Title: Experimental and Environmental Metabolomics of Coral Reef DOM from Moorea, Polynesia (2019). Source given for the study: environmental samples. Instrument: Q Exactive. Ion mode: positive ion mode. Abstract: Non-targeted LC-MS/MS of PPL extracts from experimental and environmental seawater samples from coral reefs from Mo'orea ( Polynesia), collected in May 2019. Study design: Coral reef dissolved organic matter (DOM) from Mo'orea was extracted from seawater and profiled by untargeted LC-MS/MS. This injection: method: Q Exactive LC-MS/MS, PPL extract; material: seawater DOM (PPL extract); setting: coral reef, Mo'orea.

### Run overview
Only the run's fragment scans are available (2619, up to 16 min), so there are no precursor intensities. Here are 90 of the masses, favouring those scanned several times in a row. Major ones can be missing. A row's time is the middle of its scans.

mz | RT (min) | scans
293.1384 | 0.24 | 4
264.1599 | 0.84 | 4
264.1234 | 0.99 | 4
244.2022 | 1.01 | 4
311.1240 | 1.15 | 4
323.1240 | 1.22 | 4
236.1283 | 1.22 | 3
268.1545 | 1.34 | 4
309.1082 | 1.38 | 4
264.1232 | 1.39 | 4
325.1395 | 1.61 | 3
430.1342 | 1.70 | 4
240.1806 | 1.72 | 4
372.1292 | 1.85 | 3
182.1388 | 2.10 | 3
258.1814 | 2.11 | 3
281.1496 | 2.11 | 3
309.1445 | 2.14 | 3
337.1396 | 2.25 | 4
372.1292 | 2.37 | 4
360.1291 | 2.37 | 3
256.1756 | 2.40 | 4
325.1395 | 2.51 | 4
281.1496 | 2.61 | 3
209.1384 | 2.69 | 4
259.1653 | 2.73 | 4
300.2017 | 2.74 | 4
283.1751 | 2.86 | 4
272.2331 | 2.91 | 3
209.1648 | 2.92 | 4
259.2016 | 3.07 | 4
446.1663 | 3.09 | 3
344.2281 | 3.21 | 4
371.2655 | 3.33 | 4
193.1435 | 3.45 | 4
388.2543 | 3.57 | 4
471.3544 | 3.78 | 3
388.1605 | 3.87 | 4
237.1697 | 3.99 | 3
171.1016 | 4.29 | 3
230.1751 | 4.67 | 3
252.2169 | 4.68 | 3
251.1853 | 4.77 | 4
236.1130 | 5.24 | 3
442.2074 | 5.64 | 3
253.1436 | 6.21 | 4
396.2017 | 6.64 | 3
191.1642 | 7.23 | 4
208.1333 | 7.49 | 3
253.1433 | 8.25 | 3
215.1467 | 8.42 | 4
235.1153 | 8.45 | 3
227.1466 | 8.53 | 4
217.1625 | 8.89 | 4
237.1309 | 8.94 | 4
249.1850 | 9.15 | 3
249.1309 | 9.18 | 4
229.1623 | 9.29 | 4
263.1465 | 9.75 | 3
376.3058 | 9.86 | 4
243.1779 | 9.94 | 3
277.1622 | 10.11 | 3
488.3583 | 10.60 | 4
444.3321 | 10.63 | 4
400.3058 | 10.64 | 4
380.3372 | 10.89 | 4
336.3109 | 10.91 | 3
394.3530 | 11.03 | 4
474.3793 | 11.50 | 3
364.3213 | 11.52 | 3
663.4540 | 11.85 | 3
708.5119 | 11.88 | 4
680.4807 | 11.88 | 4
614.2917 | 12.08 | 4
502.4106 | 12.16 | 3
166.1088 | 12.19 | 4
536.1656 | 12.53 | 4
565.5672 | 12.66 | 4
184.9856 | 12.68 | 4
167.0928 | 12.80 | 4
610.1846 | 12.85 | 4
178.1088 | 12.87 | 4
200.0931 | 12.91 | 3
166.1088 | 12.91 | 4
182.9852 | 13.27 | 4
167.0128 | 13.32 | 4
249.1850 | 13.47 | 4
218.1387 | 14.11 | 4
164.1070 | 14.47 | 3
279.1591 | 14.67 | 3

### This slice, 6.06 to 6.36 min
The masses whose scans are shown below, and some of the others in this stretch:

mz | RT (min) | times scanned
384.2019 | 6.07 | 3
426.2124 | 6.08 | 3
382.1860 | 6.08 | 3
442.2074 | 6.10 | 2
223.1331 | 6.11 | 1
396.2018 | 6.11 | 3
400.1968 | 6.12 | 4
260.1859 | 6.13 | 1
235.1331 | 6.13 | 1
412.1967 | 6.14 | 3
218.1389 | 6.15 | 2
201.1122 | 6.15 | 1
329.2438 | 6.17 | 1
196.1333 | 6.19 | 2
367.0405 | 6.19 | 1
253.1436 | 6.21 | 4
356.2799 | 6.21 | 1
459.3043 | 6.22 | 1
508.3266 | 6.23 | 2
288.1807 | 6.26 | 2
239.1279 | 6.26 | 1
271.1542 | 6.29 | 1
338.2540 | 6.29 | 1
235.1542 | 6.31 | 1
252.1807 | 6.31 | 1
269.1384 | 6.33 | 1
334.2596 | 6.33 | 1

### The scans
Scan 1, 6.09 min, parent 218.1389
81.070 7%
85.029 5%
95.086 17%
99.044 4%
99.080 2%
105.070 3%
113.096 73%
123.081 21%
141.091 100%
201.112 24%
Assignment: Composition C10H20NO4+; not identified further.
Peaks: 201.112: C10H17O4+ (loss of NH3); 141.091: C8H13O2+ (loss of C2H7NO2); 123.081: C8H11O+; 113.096: C7H13O+; 99.044: C5H7O2+; 95.086: C7H11+; 85.029: C4H5O2+; 81.070: C6H9+

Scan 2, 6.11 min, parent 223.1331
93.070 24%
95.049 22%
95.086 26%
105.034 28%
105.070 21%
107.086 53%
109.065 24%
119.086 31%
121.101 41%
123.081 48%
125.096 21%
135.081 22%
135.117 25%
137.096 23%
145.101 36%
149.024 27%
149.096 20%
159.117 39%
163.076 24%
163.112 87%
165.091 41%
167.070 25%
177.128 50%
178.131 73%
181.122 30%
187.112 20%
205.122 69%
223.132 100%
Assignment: Composition C13H19O3+; not identified further.
Peaks: 223.132: C13H19O3+ (precursor); 205.122: C13H17O2+ (loss of H2O); 187.112: C13H15O+ (loss of 2 H2O); 181.122: C11H17O2+ (loss of C2H2O); 177.128: C12H17O+ (loss of CH2O2); 167.070: C9H11O3+ (loss of C4H8); 165.091: C10H13O2+ (loss of C3H6O); 163.112: C11H15O+ (loss of C2H4O2); 163.076: C10H11O2+ (loss of C3H8O); 159.117: C12H15+ (loss of CH2O2 + H2O); 149.096: C10H13O+ (loss of C3H6O2); 145.101: C11H13+ (loss of C2H6O3); 137.096: C9H13O+ (loss of C4H6O2); 135.117: C10H15+ (loss of C3H4O3); 135.081: C9H11O+ (loss of C4H8O2); 125.096: C8H13O+ (loss of C5H6O2); 123.081: C8H11O+; 121.101: C9H13+; 119.086: C9H11+; 109.065: C7H9O+; 107.086: C8H11+; 105.070: C8H9+; 105.034: C7H5O+; 95.086: C7H11+; 95.049: C6H7O+; 93.070: C7H9+

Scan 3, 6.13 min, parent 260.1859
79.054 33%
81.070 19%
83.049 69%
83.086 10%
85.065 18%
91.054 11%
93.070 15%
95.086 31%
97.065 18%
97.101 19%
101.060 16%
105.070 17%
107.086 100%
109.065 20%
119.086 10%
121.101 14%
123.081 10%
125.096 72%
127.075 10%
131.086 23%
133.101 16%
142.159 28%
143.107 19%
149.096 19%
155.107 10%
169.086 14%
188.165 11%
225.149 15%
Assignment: Composition C13H26NO4+; not identified further.
Peaks: 225.149: C13H21O3+ (loss of H2O + NH3); 188.165: C10H22NO2+ (loss of C3H4O2); 155.107: C9H15O2+; 149.096: C10H13O+; 143.107: C8H15O2+; 133.101: C10H13+; 131.086: C10H11+; 127.075: C7H11O2+; 125.096: C8H13O+; 123.081: C8H11O+; 121.101: C9H13+; 119.086: C9H11+; 109.065: C7H9O+; 107.086: C8H11+; 105.070: C8H9+; 101.060: C5H9O2+; 97.101: C7H13+; 97.065: C6H9O+; 95.086: C7H11+; 93.070: C7H9+; 91.054: C7H7+; 85.065: C5H9O+; 83.086: C6H11+; 83.049: C5H7O+; 81.070: C6H9+; 79.054: C6H7+

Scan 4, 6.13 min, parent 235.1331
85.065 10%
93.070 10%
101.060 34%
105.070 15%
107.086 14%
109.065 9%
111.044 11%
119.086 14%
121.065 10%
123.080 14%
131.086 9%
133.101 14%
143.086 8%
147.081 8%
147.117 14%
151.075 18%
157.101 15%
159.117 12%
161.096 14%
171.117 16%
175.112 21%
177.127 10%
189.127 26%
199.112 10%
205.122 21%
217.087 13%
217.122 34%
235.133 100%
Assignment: Composition C14H19O3+; not identified further.
Peaks: 235.133: C14H19O3+ (precursor); 217.122: C14H17O2+ (loss of H2O); 205.122: C13H17O2+ (loss of CH2O); 199.112: C14H15O+ (loss of 2 H2O); 189.127: C13H17O+ (loss of CH2O2); 177.127: C12H17O+ (loss of C2H2O2); 175.112: C12H15O+ (loss of C2H4O2); 171.117: C13H15+ (loss of CH2O2 + H2O); 161.096: C11H13O+ (loss of C3H6O2); 159.117: C12H15+ (loss of C2H4O3); 157.101: C12H13+ (loss of C2H6O3); 151.075: C9H11O2+ (loss of C5H8O); 147.117: C11H15+ (loss of C3H4O3); 147.081: C10H11O+ (loss of C4H8O2); 143.086: C11H11+ (loss of C3H8O3); 133.101: C10H13+; 131.086: C10H11+; 123.080: C8H11O+; 121.065: C8H9O+; 119.086: C9H11+; 111.044: C6H7O2+; 109.065: C7H9O+; 107.086: C8H11+; 105.070: C8H9+; 101.060: C5H9O2+; 93.070: C7H9+; 85.065: C5H9O+

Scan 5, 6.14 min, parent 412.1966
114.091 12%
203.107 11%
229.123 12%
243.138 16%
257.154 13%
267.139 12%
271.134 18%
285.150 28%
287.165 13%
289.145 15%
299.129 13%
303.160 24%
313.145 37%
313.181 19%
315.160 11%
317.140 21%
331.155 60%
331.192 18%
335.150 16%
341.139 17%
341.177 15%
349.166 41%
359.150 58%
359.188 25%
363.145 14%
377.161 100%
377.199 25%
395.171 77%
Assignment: Ion C20H30NO8+, likely [M+NH4]+ of C20H26O8; structure open.
Peaks: 395.171: C20H27O8+ (loss of NH3); 377.161: C20H25O7+ (loss of H2O + NH3); 359.150: C20H23O6+ (loss of 2 H2O + NH3); 341.139: C20H21O5+; 331.155: C19H23O5+; 271.134: C17H19O3+; 257.154: C17H21O2+; 243.138: C16H19O2+; 229.123: C15H17O2+; 203.107: C13H15O2+

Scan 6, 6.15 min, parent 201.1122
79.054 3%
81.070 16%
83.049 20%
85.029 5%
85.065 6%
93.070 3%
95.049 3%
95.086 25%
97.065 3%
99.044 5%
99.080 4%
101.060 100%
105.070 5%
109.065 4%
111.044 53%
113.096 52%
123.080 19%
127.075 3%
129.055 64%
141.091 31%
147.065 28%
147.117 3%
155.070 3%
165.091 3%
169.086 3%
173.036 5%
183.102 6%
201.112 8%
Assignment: Composition C10H17O4+; not identified further.
Peaks: 201.112: C10H17O4+ (precursor); 183.102: C10H15O3+ (loss of H2O); 147.065: C6H11O4+ (loss of C4H6); 141.091: C8H13O2+ (loss of C2H4O2); 129.055: C6H9O3+ (loss of C4H8O); 123.080: C8H11O+ (loss of C2H6O3); 113.096: C7H13O+ (loss of C3H4O3); 111.044: C6H7O2+ (loss of C4H10O2); 105.070: C8H9+; 101.060: C5H9O2+; 99.080: C6H11O+; 99.044: C5H7O2+; 95.086: C7H11+; 85.065: C5H9O+; 85.029: C4H5O2+; 83.049: C5H7O+; 81.070: C6H9+

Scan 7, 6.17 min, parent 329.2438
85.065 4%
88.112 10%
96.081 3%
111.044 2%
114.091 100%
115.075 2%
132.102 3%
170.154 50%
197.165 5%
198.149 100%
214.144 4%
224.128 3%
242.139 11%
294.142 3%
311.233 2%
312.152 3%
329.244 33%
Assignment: Ion C17H33N2O4+, likely [M+H]+ of C17H32N2O4; structure open. Likely class: Fatty Acyls.
Ranked candidates for C17H32N2O4 [M+H]+: CCCCCNC(=O)CCCCC(=O)NCCCCCC(=O)O (in silico): 21%; other: 79%
Peaks: 329.244: C17H33N2O4+ (precursor); 242.139: C12H20NO4+ (loss of C5H13N); 214.144: C11H20NO3+; 198.149: C11H20NO2+; 197.165: C11H21N2O+; 170.154: C10H20NO+; 114.091: C6H12NO+; 88.112: C5H14N+; 85.065: C5H9O+

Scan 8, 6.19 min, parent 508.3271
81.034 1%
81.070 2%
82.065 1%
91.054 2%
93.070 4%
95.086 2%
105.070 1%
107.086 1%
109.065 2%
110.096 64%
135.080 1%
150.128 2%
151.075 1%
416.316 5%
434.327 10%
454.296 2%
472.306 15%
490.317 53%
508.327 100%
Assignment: Composition C28H46NO7+; not identified further.
Peaks: 508.327: C28H46NO7+ (precursor); 490.317: C28H44NO6+ (loss of H2O); 472.306: C28H42NO5+ (loss of 2 H2O); 434.327: C26H44NO4+ (loss of C2H2O3); 416.316: C26H42NO3+ (loss of C2H4O4); 110.096: C7H12N+; 93.070: C7H9+

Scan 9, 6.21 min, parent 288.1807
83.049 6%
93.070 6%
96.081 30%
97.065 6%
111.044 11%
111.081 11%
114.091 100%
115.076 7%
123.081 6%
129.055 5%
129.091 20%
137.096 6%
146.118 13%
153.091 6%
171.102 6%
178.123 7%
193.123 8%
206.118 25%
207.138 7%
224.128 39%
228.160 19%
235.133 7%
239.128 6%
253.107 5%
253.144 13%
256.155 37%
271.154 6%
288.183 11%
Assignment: Composition C14H26NO5+; not identified further.
Peaks: 288.183: C14H26NO5+ (precursor); 271.154: C14H23O5+ (loss of NH3); 256.155: C13H22NO4+ (loss of CH4O); 253.144: C14H21O4+ (loss of H2O + NH3); 239.128: C13H19O4+; 235.133: C14H19O3+ (loss of 2 H2O + NH3); 228.160: C12H22NO3+ (loss of C2H4O2); 224.128: C12H18NO3+; 207.138: C13H19O2+; 206.118: C12H16NO2+; 193.123: C12H17O2+; 178.123: C11H16NO+; 171.102: C9H15O3+; 153.091: C9H13O2+; 146.118: C7H16NO2+; 137.096: C9H13O+; 129.091: C7H13O2+; 129.055: C6H9O3+; 123.081: C8H11O+; 115.076: C6H11O2+; 114.091: C6H12NO+; 111.081: C7H11O+; 111.044: C6H7O2+; 97.065: C6H9O+; 96.081: C6H10N+; 93.070: C7H9+; 83.049: C5H7O+

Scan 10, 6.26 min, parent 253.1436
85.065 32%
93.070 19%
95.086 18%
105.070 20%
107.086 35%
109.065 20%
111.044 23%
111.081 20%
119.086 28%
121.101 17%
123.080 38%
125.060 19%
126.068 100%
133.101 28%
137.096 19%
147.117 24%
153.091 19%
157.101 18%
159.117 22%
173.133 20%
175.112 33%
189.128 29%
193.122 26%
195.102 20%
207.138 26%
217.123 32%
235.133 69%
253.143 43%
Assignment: Ion C14H21O4+, likely [M+H]+ of C14H20O4; structure open.
Ranked candidates for C14H20O4 [M+H]+: Talaperoxide d, CC1(C)CCC(=O)C2(C)OOC3CC12CCC3=O: 6%; CC1CCC2CC(=O)OC3OC4(C)CCC1C23O4: 5%; other: 89%
Peaks: 253.143: C14H21O4+ (precursor); 235.133: C14H19O3+ (loss of H2O); 217.123: C14H17O2+ (loss of 2 H2O); 207.138: C13H19O2+ (loss of CH2O2); 195.102: C11H15O3+ (loss of C3H6O); 193.122: C12H17O2+ (loss of C2H4O2); 189.128: C13H17O+ (loss of CH2O2 + H2O); 175.112: C12H15O+ (loss of C2H6O3); 173.133: C13H17+ (loss of CH4O4); 159.117: C12H15+ (loss of C2H6O4); 157.101: C12H13+; 153.091: C9H13O2+; 147.117: C11H15+; 137.096: C9H13O+; 133.101: C10H13+; 125.060: C7H9O2+; 123.080: C8H11O+; 121.101: C9H13+; 119.086: C9H11+; 111.081: C7H11O+; 111.044: C6H7O2+; 109.065: C7H9O+; 107.086: C8H11+; 105.070: C8H9+; 95.086: C7H11+; 93.070: C7H9+; 85.065: C5H9O+

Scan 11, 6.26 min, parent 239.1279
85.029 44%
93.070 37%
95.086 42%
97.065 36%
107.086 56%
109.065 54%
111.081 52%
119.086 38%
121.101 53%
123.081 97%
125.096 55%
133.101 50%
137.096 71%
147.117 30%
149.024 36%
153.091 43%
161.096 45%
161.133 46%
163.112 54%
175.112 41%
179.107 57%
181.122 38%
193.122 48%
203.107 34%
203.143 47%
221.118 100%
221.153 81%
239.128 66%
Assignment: Composition C13H19O4+; not identified further.
Peaks: 239.128: C13H19O4+ (precursor); 221.118: C13H17O3+ (loss of H2O); 203.107: C13H15O2+ (loss of 2 H2O); 193.122: C12H17O2+ (loss of CH2O2); 181.122: C11H17O2+ (loss of C2H2O2); 179.107: C11H15O2+ (loss of C2H4O2); 175.112: C12H15O+ (loss of CH2O2 + H2O); 163.112: C11H15O+ (loss of C2H4O3); 161.133: C12H17+ (loss of CH2O4); 161.096: C11H13O+ (loss of C2H6O3); 153.091: C9H13O2+ (loss of C4H6O2); 147.117: C11H15+ (loss of C2H4O4); 137.096: C9H13O+; 133.101: C10H13+; 125.096: C8H13O+; 123.081: C8H11O+; 121.101: C9H13+; 119.086: C9H11+; 111.081: C7H11O+; 109.065: C7H9O+; 107.086: C8H11+; 97.065: C6H9O+; 95.086: C7H11+; 93.070: C7H9+; 85.029: C4H5O2+

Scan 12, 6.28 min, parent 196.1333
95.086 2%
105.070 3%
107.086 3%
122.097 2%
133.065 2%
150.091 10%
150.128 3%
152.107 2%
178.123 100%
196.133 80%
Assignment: Composition C11H18NO2+; not identified further.
Peaks: 196.133: C11H18NO2+ (precursor); 178.123: C11H16NO+ (loss of H2O); 150.091: C9H12NO+ (loss of C2H6O)

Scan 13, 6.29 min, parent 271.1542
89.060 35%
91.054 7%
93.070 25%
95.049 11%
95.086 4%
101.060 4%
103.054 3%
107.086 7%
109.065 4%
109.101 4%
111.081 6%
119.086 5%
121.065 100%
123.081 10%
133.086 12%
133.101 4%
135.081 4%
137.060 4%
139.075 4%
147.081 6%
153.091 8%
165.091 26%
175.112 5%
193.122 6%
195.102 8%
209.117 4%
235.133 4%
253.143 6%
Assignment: Composition C14H23O5+; not identified further. Likely class: Phenol ethers.
Peaks: 253.143: C14H21O4+ (loss of H2O); 235.133: C14H19O3+ (loss of 2 H2O); 209.117: C12H17O3+ (loss of C2H6O2); 195.102: C11H15O3+ (loss of C3H8O2); 193.122: C12H17O2+ (loss of C2H6O3); 175.112: C12H15O+; 165.091: C10H13O2+; 153.091: C9H13O2+; 147.081: C10H11O+; 137.060: C8H9O2+; 135.081: C9H11O+; 133.086: C6H13O3+; 123.081: C8H11O+; 121.065: C8H9O+; 119.086: C9H11+; 111.081: C7H11O+; 107.086: C8H11+; 95.049: C6H7O+; 93.070: C7H9+; 91.054: C7H7+; 89.060: C4H9O2+

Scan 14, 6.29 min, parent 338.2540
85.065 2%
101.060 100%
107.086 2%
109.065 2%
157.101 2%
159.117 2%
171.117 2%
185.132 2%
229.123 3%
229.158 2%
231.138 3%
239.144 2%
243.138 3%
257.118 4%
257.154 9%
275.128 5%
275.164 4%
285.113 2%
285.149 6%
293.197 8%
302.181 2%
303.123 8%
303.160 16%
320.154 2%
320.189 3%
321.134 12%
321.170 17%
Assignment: Ion C16H36NO6+, likely [M+NH4]+ of C16H32O6; structure open.
Peaks: 293.197: C14H29O6+ (loss of C2H7N); 101.060: C5H9O2+

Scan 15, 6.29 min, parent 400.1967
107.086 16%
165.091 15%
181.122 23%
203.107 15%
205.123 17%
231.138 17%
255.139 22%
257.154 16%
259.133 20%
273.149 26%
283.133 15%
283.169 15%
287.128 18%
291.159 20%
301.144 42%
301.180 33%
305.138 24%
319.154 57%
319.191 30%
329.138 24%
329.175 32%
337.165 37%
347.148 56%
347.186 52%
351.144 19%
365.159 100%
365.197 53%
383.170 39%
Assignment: Ion C19H30NO8+, likely [M+NH4]+ of C19H26O8; structure open.
Peaks: 383.170: C19H27O8+ (loss of NH3); 365.159: C19H25O7+ (loss of H2O + NH3); 351.144: C18H23O7+; 347.148: C19H23O6+ (loss of 2 H2O + NH3); 337.165: C18H25O6+ (loss of CH5NO2); 329.138: C19H21O5+; 319.154: C18H23O5+; 305.138: C17H21O5+; 301.144: C18H21O4+; 291.159: C17H23O4+; 287.128: C17H19O4+; 283.133: C18H19O3+; 273.149: C17H21O3+; 259.133: C16H19O3+; 257.154: C17H21O2+; 255.139: C17H19O2+; 231.138: C15H19O2+; 205.123: C13H17O2+; 203.107: C13H15O2+; 181.122: C11H17O2+; 165.091: C10H13O2+; 107.086: C8H11+

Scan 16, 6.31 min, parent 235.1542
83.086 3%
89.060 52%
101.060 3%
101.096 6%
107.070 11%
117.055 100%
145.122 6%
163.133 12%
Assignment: Ion C11H23O5+, likely [M+H]+ of C11H22O5; structure open.
Ranked candidates for C11H22O5 [M+H]+: methyl 2-[2-(2-butoxyethoxy)ethoxy]acetate, CCCCOCCOCCOCC(=O)OC: 38%; other: 62%
Peaks: 163.133: C8H19O3+ (loss of C3H4O2); 145.122: C8H17O2+ (loss of C3H6O3); 117.055: C5H9O3+; 107.070: C4H11O3+; 101.096: C6H13O+; 89.060: C4H9O2+

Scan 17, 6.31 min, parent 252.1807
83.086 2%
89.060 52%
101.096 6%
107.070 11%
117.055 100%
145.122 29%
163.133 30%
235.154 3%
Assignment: Comes out with scan 16, and together they fit one molecule, C11H22O5, as [M+H]+ there and [M+NH4]+ here. That would make the ion C11H26NO5+.
Peaks: 163.133: C8H19O3+ (loss of C3H7NO2); 145.122: C8H17O2+; 117.055: C5H9O3+; 107.070: C4H11O3+; 101.096: C6H13O+; 89.060: C4H9O2+

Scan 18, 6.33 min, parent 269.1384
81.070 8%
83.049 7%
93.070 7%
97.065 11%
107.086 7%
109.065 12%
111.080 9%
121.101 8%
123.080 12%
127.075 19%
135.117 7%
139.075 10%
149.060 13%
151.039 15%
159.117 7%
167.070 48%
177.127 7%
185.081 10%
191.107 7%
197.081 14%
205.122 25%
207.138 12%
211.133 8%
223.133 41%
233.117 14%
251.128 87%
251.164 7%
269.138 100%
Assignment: Composition C14H21O5+; not identified further.
Peaks: 269.138: C14H21O5+ (precursor); 251.128: C14H19O4+ (loss of H2O); 233.117: C14H17O3+ (loss of 2 H2O); 223.133: C13H19O3+ (loss of CH2O2); 211.133: C12H19O3+ (loss of C2H2O2); 207.138: C13H19O2+ (loss of CH2O3); 205.122: C13H17O2+ (loss of CH2O2 + H2O); 197.081: C10H13O4+ (loss of C4H8O); 191.107: C12H15O2+ (loss of C2H6O3); 185.081: C9H13O4+ (loss of C5H8O); 177.127: C12H17O+ (loss of C2H4O4); 167.070: C9H11O3+; 159.117: C12H15+; 151.039: C8H7O3+; 149.060: C9H9O2+; 139.075: C8H11O2+; 135.117: C10H15+; 127.075: C7H11O2+; 123.080: C8H11O+; 121.101: C9H13+; 111.080: C7H11O+; 109.065: C7H9O+; 107.086: C8H11+; 97.065: C6H9O+; 93.070: C7H9+; 83.049: C5H7O+; 81.070: C6H9+

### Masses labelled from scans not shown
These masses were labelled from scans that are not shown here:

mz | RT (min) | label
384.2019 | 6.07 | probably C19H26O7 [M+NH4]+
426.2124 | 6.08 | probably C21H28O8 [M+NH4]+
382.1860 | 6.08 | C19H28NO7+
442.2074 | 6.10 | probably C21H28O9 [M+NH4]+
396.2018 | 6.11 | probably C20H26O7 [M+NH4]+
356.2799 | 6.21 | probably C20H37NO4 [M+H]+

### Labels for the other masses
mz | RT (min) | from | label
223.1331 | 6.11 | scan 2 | C13H19O3+
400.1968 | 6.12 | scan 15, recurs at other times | probably C19H26O8 [M+NH4]+ (perhaps background, or a peak's tail)
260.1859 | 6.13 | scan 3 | C13H26NO4+
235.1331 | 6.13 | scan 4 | C14H19O3+
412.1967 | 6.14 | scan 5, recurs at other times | probably C20H26O8 [M+NH4]+ (perhaps background, or a peak's tail)
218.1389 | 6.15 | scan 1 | C10H20NO4+
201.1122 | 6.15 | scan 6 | C10H17O4+
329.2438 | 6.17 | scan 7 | probably C17H32N2O4 [M+H]+
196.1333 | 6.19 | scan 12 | C11H18NO2+
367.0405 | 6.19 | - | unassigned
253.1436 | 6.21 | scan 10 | probably C14H20O4 [M+H]+
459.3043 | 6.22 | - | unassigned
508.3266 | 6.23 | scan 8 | C28H46NO7+
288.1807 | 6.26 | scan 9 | C14H26NO5+, in a PEG-type series, so probably a contaminant
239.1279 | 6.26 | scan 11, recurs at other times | C13H19O4+ (perhaps background, or a peak's tail)
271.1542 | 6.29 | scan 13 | C14H23O5+
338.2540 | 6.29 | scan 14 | probably C16H32O6 [M+NH4]+
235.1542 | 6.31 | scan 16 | probably C11H22O5 [M+H]+
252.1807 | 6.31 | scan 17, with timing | probably [M+NH4]+ of the molecule that gives 235.1542 (C11H22O5)
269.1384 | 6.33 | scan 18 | C14H21O5+
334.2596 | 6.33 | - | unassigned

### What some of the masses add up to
- At 6.31 min, 2 masses probably come from one molecule, C11H22O5: 235.1542 [M+H]+ and 252.1807 [M+NH4]+.